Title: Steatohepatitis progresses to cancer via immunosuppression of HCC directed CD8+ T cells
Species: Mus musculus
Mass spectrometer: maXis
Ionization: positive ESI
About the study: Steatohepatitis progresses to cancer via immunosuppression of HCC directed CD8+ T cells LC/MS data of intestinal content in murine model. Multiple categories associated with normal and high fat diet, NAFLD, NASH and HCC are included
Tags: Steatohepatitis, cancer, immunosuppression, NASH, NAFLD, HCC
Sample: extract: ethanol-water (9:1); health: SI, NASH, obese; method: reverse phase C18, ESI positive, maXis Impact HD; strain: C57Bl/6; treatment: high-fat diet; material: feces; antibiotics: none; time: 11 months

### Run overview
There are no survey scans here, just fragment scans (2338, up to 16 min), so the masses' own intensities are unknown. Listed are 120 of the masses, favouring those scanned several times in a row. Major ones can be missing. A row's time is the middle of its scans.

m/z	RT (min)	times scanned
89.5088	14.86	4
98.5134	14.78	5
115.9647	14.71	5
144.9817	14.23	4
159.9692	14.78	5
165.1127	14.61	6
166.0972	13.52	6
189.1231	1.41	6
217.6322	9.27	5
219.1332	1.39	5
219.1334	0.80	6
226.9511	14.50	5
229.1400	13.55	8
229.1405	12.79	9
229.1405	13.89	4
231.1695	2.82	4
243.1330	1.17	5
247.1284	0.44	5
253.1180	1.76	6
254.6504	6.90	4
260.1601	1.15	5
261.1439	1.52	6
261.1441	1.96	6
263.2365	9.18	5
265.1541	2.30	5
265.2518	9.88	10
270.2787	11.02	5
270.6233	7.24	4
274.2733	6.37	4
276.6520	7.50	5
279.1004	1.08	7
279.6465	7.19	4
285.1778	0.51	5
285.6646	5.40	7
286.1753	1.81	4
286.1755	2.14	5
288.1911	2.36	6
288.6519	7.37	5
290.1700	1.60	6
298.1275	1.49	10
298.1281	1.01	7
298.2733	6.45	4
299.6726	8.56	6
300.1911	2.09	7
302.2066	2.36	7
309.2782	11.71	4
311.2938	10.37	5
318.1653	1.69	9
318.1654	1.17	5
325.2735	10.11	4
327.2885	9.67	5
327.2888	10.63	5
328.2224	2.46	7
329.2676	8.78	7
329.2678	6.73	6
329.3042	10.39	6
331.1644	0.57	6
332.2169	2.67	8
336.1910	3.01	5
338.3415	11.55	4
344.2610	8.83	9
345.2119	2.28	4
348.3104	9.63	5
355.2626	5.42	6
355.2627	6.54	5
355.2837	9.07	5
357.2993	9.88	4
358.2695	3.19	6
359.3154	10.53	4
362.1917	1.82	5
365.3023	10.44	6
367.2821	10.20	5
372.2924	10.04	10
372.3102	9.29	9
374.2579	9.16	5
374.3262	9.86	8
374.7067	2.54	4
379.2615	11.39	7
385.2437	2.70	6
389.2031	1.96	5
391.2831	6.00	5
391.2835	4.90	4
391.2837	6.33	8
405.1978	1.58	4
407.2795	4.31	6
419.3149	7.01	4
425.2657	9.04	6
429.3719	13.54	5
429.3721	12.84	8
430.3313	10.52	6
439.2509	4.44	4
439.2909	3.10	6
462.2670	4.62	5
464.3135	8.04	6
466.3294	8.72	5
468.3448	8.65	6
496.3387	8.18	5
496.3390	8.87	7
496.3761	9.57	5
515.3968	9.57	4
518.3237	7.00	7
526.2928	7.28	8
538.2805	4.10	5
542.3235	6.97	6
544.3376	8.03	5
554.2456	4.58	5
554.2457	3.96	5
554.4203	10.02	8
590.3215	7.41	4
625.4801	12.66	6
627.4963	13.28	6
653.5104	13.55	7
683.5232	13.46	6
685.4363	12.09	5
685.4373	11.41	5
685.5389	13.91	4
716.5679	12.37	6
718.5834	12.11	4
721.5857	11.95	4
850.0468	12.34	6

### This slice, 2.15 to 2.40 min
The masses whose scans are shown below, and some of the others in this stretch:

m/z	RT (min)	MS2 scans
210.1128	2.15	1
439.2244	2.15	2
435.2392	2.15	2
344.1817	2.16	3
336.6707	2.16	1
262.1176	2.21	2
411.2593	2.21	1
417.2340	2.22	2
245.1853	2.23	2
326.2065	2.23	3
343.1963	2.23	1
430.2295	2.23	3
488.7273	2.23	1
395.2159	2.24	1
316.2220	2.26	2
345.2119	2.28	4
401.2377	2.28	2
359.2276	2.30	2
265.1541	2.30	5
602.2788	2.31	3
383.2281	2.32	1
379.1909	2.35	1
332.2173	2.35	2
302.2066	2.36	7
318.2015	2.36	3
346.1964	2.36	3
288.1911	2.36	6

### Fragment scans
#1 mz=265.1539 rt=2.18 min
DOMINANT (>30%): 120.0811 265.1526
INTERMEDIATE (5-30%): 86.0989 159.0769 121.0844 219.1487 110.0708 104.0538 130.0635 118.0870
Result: Ranked ion formulas (unconfirmed): C14H21N2O3+ 0.64. Top candidate: [M+H]+ of C14H20N2O3. Assuming C14H21N2O3+: assigned product ions: 219.1487 C13H19N2O+, 159.0769 C6H11N2O3+, 120.0811 C8H10N+, 118.0870 C5H12NO2+. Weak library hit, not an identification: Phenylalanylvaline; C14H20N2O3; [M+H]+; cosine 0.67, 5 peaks.

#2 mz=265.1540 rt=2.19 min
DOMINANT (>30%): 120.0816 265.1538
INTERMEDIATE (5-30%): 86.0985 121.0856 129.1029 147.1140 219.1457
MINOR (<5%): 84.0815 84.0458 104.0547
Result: C14H21N2O3+; most likely C14H20N2O3 as [M+H]+. No structure assigned. A better scan would help confirm this. (p = 0.86).
Candidates for C14H20N2O3 [M+H]+, with the chance of each:
  Phenylalanylvaline, CC(C)C(NC(=O)C(N)Cc1ccccc1)C(=O)O, p=12%
  other, p=88%
Assigned peaks:
  84.0815 C5H10N+
  120.0816 C8H10N+
  129.1029 C6H13N2O+
  265.1538 C14H21N2O3+ precursor

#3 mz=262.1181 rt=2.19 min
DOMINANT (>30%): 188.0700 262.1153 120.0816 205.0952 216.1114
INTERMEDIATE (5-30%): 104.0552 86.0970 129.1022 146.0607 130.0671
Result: Small ions: 129.1022 C6H13N2O+, 120.0816 C8H10N+, 86.0970 C5H12N+. Formula: undetermined. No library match.

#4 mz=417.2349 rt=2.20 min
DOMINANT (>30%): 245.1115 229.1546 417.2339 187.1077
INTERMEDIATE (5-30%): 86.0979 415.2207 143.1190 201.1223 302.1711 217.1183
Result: Tentative composition C18H33N4O7+. A better scan would help confirm this.

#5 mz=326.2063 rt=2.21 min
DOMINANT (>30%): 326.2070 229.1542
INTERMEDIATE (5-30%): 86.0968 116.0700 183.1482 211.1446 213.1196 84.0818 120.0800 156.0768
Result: C16H28N3O4+; most likely C16H27N3O4 as [M+H]+. No structure assigned. A better scan would help confirm this. (p = 0.91).
Candidates for C16H27N3O4 [M+H]+, with the chance of each:
  Pro-Pro-Ile, CCC(C)C(NC(=O)C1CCCN1C(=O)C1CCCN1)C(=O)O, p=8%
  Pro-Ile-Pro, CCC(C)C(NC(=O)C1CCCN1)C(=O)N1CCCC1C(=O)O, p=3%
  other, p=89%
Assigned peaks:
  84.0818 C5H10N+
  86.0968 C5H12N+
  116.0700 C5H10NO2+
  120.0800 C8H10N+
  156.0768 C6H10N3O2+
  211.1446 C11H19N2O2+
  229.1542 C11H21N2O3+ loss of C5H7NO
  326.2070 C16H28N3O4+ precursor

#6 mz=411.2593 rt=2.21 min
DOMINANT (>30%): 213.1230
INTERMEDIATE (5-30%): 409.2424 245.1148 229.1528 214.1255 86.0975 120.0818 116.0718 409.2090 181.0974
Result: Tentative composition C20H35N4O5+. (p = 0.55).
Candidates for C20H34N4O5 [M+H]+, with the chance of each:
  CC(C)C(N)C(=O)NC(C(=O)N1CCCC1C(=O)N1CCCC1C(=O)O)C(C)C, p=39%
  other, p=61%
Assigned peaks:
  120.0818 C8H10N+
  181.0974 C9H13N2O2+
  213.1230 C10H17N2O3+

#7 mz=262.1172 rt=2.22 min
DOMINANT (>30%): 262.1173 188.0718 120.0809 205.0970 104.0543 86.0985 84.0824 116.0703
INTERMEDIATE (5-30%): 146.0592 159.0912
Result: Tentative composition C13H16N3O3+.

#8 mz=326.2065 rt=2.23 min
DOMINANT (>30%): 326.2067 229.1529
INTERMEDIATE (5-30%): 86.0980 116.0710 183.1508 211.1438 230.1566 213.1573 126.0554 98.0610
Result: The ion is C16H28N3O4+. A better scan would help confirm this.

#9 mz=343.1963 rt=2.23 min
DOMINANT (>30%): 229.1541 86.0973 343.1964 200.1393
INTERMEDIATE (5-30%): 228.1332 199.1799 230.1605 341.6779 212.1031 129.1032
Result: C15H27N4O5+; most likely C15H26N4O5 as [M+H]+. No structure assigned. A better scan would help confirm this. (p = 0.78).
Assigned peaks:
  86.0973 C5H12N+
  129.1032 C6H13N2O+
  199.1799 C11H23N2O+
  200.1393 C9H18N3O2+
  212.1031 C9H14N3O3+
  229.1541 C11H21N2O3+
  343.1964 C15H27N4O5+ precursor

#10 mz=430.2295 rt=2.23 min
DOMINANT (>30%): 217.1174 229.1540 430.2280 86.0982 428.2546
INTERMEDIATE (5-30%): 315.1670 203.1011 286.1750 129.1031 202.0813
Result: C18H32N5O7+; most likely C18H31N5O7 as [M+H]+. No structure assigned. A better scan would help confirm this. (p = 0.76).
Assigned peaks:
  129.1031 C6H13N2O+
  229.1540 C11H21N2O3+
  315.1670 C13H23N4O5+
  430.2280 C18H32N5O7+ precursor

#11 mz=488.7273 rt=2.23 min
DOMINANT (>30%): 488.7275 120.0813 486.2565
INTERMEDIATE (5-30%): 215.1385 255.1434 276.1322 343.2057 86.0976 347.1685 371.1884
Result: Small ions: 120.0813 C8H10N+. Formula: undetermined. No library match.

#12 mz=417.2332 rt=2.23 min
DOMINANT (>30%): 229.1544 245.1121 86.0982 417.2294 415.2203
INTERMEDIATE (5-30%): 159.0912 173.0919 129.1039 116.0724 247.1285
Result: Tentative composition C18H33N4O7+. A better scan would help confirm this.

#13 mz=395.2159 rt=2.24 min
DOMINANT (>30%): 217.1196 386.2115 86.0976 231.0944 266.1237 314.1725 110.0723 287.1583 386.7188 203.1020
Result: Formula: undetermined. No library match.

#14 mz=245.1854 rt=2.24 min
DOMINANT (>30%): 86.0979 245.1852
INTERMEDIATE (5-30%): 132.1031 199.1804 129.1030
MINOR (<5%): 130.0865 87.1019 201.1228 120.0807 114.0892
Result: The ion is C12H25N2O3+. A better scan would help confirm this.

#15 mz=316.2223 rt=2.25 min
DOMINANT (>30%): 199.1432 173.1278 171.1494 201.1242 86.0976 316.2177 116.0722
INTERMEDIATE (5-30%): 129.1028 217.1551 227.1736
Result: C15H30N3O4+; most likely C15H29N3O4 as [M+H]+. No structure assigned. A better scan would help confirm this. (p = 0.73).
Assigned peaks:
  129.1028 C6H13N2O+
  171.1494 C9H19N2O+
  173.1278 C8H17N2O2+
  201.1242 C9H17N2O3+
  217.1551 C10H21N2O3+ loss of C5H9NO

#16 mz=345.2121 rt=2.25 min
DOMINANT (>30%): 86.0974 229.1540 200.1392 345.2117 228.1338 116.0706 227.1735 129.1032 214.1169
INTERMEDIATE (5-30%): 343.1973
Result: C15H29N4O5+; most likely C15H28N4O5 as [M+H]+. No structure assigned. (p = 0.76).
Assigned peaks:
  86.0974 C5H12N+
  116.0706 C5H10NO2+
  129.1032 C6H13N2O+
  200.1392 C9H18N3O2+
  228.1338 C10H18N3O3+
  229.1540 C11H21N2O3+
  345.2117 C15H29N4O5+ precursor

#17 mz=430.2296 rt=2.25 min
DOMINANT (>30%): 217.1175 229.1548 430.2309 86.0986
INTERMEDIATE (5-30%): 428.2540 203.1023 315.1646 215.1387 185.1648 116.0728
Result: Tentative composition C21H33N3NaO5+. Another ion of the same compound would help confirm this. (p = 0.53).
Assigned peaks:
  185.1648 C10H21N2O+
  203.1023 C8H15N2O4+
  215.1387 C10H19N2O3+
  217.1175 C9H17N2O4+
  229.1548 C11H21N2O3+
  430.2309 C21H33N3NaO5+ precursor

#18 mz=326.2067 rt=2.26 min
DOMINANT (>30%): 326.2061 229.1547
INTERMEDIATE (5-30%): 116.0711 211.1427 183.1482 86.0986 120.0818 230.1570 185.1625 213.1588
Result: Tentatively Pro-Pro-Ile, CCC(C)C(NC(=O)C1CCCN1C(=O)C1CCCN1)C(=O)O or a related isomer (C16H27N3O4, [M+H]+). (p = 0.50). Class: Polypeptides.
Candidates for C16H27N3O4 [M+H]+, with the chance of each:
  Pro-Pro-Ile, CCC(C)C(NC(=O)C1CCCN1C(=O)C1CCCN1)C(=O)O, p=34%
  other, p=66%
Assigned peaks:
  116.0711 C5H10NO2+
  120.0818 C8H10N+
  229.1547 C11H21N2O3+ loss of C5H7NO
  326.2061 C16H28N3O4+ precursor

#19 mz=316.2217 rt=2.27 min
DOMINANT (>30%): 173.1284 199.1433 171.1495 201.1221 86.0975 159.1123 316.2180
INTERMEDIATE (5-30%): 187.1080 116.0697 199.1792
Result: C15H30N3O4+; most likely C15H29N3O4 as [M+H]+. No structure assigned. (p = 0.77).
Assigned peaks:
  86.0975 C5H12N+
  116.0697 C5H10NO2+
  159.1123 C7H15N2O2+
  171.1495 C9H19N2O+
  173.1284 C8H17N2O2+
  187.1080 C8H15N2O3+
  199.1433 C10H19N2O2+

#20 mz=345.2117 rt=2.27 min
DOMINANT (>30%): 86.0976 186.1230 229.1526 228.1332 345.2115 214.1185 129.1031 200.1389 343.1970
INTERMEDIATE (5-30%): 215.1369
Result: C15H29N4O5+; most likely C15H28N4O5 as [M+H]+. No structure assigned.

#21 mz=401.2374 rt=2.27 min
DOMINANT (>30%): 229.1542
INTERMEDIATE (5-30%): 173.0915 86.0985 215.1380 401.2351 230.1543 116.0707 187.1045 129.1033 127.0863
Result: C18H33N4O6+; most likely C18H32N4O6 as [M+H]+. No structure assigned. (p = 0.92).
Candidates for C18H32N4O6 [M+H]+, with the chance of each:
  CCC(C)C(NC(=O)C1CCCN1C(=O)C(C)NC(=O)C(N)C(C)O)C(=O)O (in silico), p=7%
  CCC(C)C(NC(=O)C1CCCN1C(=O)C(NC(=O)C(C)N)C(C)O)C(=O)O (in silico), p=6%
  other, p=87%
Assigned peaks:
  116.0707 C5H10NO2+
  127.0863 C6H11N2O+
  129.1033 C6H13N2O+
  173.0915 C7H13N2O3+
  229.1542 C11H21N2O3+
  230.1543 C15H20NO+
  401.2351 C18H33N4O6+ precursor

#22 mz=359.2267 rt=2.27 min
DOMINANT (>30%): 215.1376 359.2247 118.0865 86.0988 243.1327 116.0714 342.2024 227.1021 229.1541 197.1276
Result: Small ions: 118.0865 C5H12NO2+. Formula: undetermined. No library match.

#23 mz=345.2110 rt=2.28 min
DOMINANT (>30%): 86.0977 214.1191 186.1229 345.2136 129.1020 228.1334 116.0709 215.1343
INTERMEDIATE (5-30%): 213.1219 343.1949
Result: Tentative composition C15H29N4O5+. A better scan would help confirm this.

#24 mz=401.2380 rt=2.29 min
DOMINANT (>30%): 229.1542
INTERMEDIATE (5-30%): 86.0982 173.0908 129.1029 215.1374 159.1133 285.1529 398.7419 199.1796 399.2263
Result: Small ions: 159.1133 C7H15N2O2+, 129.1029 C6H13N2O+. Formula: undetermined. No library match.

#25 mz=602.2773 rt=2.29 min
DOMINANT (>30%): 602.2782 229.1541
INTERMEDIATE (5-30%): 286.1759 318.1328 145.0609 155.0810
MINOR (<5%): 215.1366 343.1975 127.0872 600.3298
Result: Small ions: 145.0609 C5H9N2O3+, 127.0872 C6H11N2O+. Formula: undetermined. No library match.

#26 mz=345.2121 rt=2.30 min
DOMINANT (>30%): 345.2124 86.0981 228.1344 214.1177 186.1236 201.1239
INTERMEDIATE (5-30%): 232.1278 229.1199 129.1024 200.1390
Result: C15H29N4O5+; most likely C15H28N4O5 as [M+H]+. No structure assigned. (p = 0.95).
Assigned peaks:
  129.1024 C6H13N2O+
  186.1236 C8H16N3O2+
  200.1390 C9H18N3O2+
  201.1239 C9H17N2O3+
  228.1344 C10H18N3O3+
  345.2124 C15H29N4O5+ precursor

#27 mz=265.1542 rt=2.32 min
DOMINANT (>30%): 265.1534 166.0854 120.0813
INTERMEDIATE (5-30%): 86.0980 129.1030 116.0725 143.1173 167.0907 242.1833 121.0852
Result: C14H21N2O3+; most likely C14H20N2O3 as [M+H]+. No structure assigned. A better scan would help confirm this. (p = 0.76).
Candidates for C14H20N2O3 [M+H]+, with the chance of each:
  Valylphenylalanine, CC(C)C(N)C(=O)NC(Cc1ccccc1)C(=O)O, p=15%
  Phenamide, CC(C)(N)CC(=O)NC(Cc1ccccc1)C(=O)O, p=3%
  other, p=82%
Assigned peaks:
  120.0813 C8H10N+
  129.1030 C6H13N2O+
  143.1173 C7H15N2O+
  166.0854 C9H12NO2+ loss of C5H9NO
  265.1534 C14H21N2O3+ precursor

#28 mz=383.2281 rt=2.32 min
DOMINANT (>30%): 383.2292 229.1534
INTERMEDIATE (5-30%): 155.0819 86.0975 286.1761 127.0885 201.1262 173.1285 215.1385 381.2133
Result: Elutes with scan 21, and together they fit one molecule, C18H32N4O6, as [M+H]+ there and [M+H-H2O]+ here. So this ion is probably C18H31N4O5+.
Assigned peaks:
  155.0819 C7H11N2O2+
  173.1285 C8H17N2O2+
  201.1262 C12H15N3+•
  215.1385 C10H19N2O3+
  286.1761 C13H24N3O4+ loss of C5H7NO
  383.2292 C18H31N4O5+ precursor

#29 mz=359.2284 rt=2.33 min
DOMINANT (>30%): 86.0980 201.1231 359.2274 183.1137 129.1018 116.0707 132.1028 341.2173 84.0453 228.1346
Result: Tentative composition C16H31N4O5+. (p = 0.80).
Candidates for C16H30N4O5 [M+H]+, with the chance of each:
  Leu-Asn-Ile, CCC(C)C(NC(=O)C(CC(N)=O)NC(=O)C(N)CC(C)C)C(=O)O, p=14%
  Val-Gln-Ile, CCC(C)C(NC(=O)C(CCC(N)=O)NC(=O)C(N)C(C)C)C(=O)O, p=10%
  Val-Gln-Leu, CC(C)CC(NC(=O)C(CCC(N)=O)NC(=O)C(N)C(C)C)C(=O)O, p=5%
  Ile-Gln-Val, CCC(C)C(N)C(=O)NC(CCC(N)=O)C(=O)NC(C(=O)O)C(C)C, p=5%
  other, p=66%
Assigned peaks:
  84.0453 C4H6NO+
  116.0707 C5H10NO2+
  129.1018 C6H13N2O+
  132.1028 C6H14NO2+
  183.1137 C9H15N2O2+
  201.1231 C9H17N2O3+
  228.1346 C10H18N3O3+
  341.2173 C16H29N4O4+ loss of H2O
  359.2274 C16H31N4O5+ precursor

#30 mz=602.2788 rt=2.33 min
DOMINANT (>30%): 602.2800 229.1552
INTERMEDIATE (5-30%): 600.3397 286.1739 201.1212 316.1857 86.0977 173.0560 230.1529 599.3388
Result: Small ions: 173.0560 C6H9N2O4+. Formula: undetermined. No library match.

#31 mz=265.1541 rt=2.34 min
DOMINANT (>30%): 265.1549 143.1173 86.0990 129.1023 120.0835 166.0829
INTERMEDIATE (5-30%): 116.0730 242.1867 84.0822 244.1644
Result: C14H21N2O3+; most likely C14H20N2O3 as [M+H]+. No structure assigned.

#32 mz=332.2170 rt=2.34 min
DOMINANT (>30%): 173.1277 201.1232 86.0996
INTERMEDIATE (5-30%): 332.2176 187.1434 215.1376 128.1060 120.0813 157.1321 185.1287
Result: C15H30N3O5+; most likely C15H29N3O5 as [M+H]+. No structure assigned. A better scan would help confirm this. (p = 0.92).
Assigned peaks:
  120.0813 C8H10N+
  173.1277 C8H17N2O2+
  185.1287 C9H17N2O2+
  187.1434 C9H19N2O2+
  201.1232 C9H17N2O3+
  332.2176 C15H30N3O5+ precursor

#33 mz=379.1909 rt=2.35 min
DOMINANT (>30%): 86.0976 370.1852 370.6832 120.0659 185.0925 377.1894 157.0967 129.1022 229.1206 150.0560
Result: Small ions: 129.1022 C6H13N2O+, 120.0659 C4H10NO3+. Formula: undetermined. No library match.

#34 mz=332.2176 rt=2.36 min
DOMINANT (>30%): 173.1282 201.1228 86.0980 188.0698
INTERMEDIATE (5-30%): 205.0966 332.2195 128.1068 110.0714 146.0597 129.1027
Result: C15H30N3O5+; most likely C15H29N3O5 as [M+H]+. No structure assigned. (p = 0.70). Class: Carboxylic acids and derivatives.
Candidates for C15H29N3O5 [M+H]+, with the chance of each:
  Ser-Leu-Leu, CC(C)CC(NC(=O)C(CC(C)C)NC(=O)C(N)CO)C(=O)O, p=20%
  Ser-Ile-Ile, CCC(C)C(NC(=O)C(NC(=O)C(N)CO)C(C)CC)C(=O)O, p=14%
  Ser-Ile-Leu, CCC(C)C(NC(=O)C(N)CO)C(=O)NC(CC(C)C)C(=O)O, p=9%
  Thr-Val-Leu, CC(C)CC(NC(=O)C(NC(=O)C(N)C(C)O)C(C)C)C(=O)O, p=8%
  Ser-Leu-Ile, CCC(C)C(NC(=O)C(CC(C)C)NC(=O)C(N)CO)C(=O)O, p=8%
  other, p=41%
Assigned peaks:
  110.0714 C5H8N3+
  128.1068 C7H14NO+
  129.1027 C6H13N2O+
  146.0597 C9H8NO+
  173.1282 C8H17N2O2+
  201.1228 C9H17N2O3+

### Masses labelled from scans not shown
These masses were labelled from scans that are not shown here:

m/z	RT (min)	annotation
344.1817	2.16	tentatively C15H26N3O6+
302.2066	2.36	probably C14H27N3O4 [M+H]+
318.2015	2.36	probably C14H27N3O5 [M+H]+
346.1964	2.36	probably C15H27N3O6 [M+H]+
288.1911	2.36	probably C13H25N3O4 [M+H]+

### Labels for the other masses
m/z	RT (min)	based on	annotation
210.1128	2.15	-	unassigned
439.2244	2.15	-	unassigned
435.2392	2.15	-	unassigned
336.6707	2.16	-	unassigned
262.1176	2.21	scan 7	tentatively C13H16N3O3+
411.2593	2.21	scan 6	tentatively C20H35N4O5+
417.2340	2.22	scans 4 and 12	tentatively C18H33N4O7+
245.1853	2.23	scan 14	probably C12H25N2O3+
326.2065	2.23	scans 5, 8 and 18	tentatively Pro-Pro-Ile or an isomer, C16H27N3O4 [M+H]+
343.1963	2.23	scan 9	probably C15H26N4O5 [M+H]+
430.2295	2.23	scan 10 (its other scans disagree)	probably C18H31N5O7 [M+H]+
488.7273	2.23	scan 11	unassigned
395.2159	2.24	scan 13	unassigned
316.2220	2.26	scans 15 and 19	probably C15H29N3O4 [M+H]+
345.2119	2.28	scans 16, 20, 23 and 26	probably C15H28N4O5 [M+H]+
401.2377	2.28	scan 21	probably C18H32N4O6 [M+H]+
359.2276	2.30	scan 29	tentatively C16H31N4O5+
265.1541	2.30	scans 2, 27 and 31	probably C14H20N2O3 [M+H]+
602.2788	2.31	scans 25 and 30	unassigned
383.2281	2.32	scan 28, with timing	probably [M+H-H2O]+ of the molecule that gives 401.2377 (C18H32N4O6)
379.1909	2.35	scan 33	unassigned
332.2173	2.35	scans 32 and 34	probably C15H29N3O5 [M+H]+

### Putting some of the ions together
- At 2.28 min, 2 masses probably come from one molecule, C18H32N4O6: 401.2377 [M+H]+ and 383.2281 [M+H-H2O]+.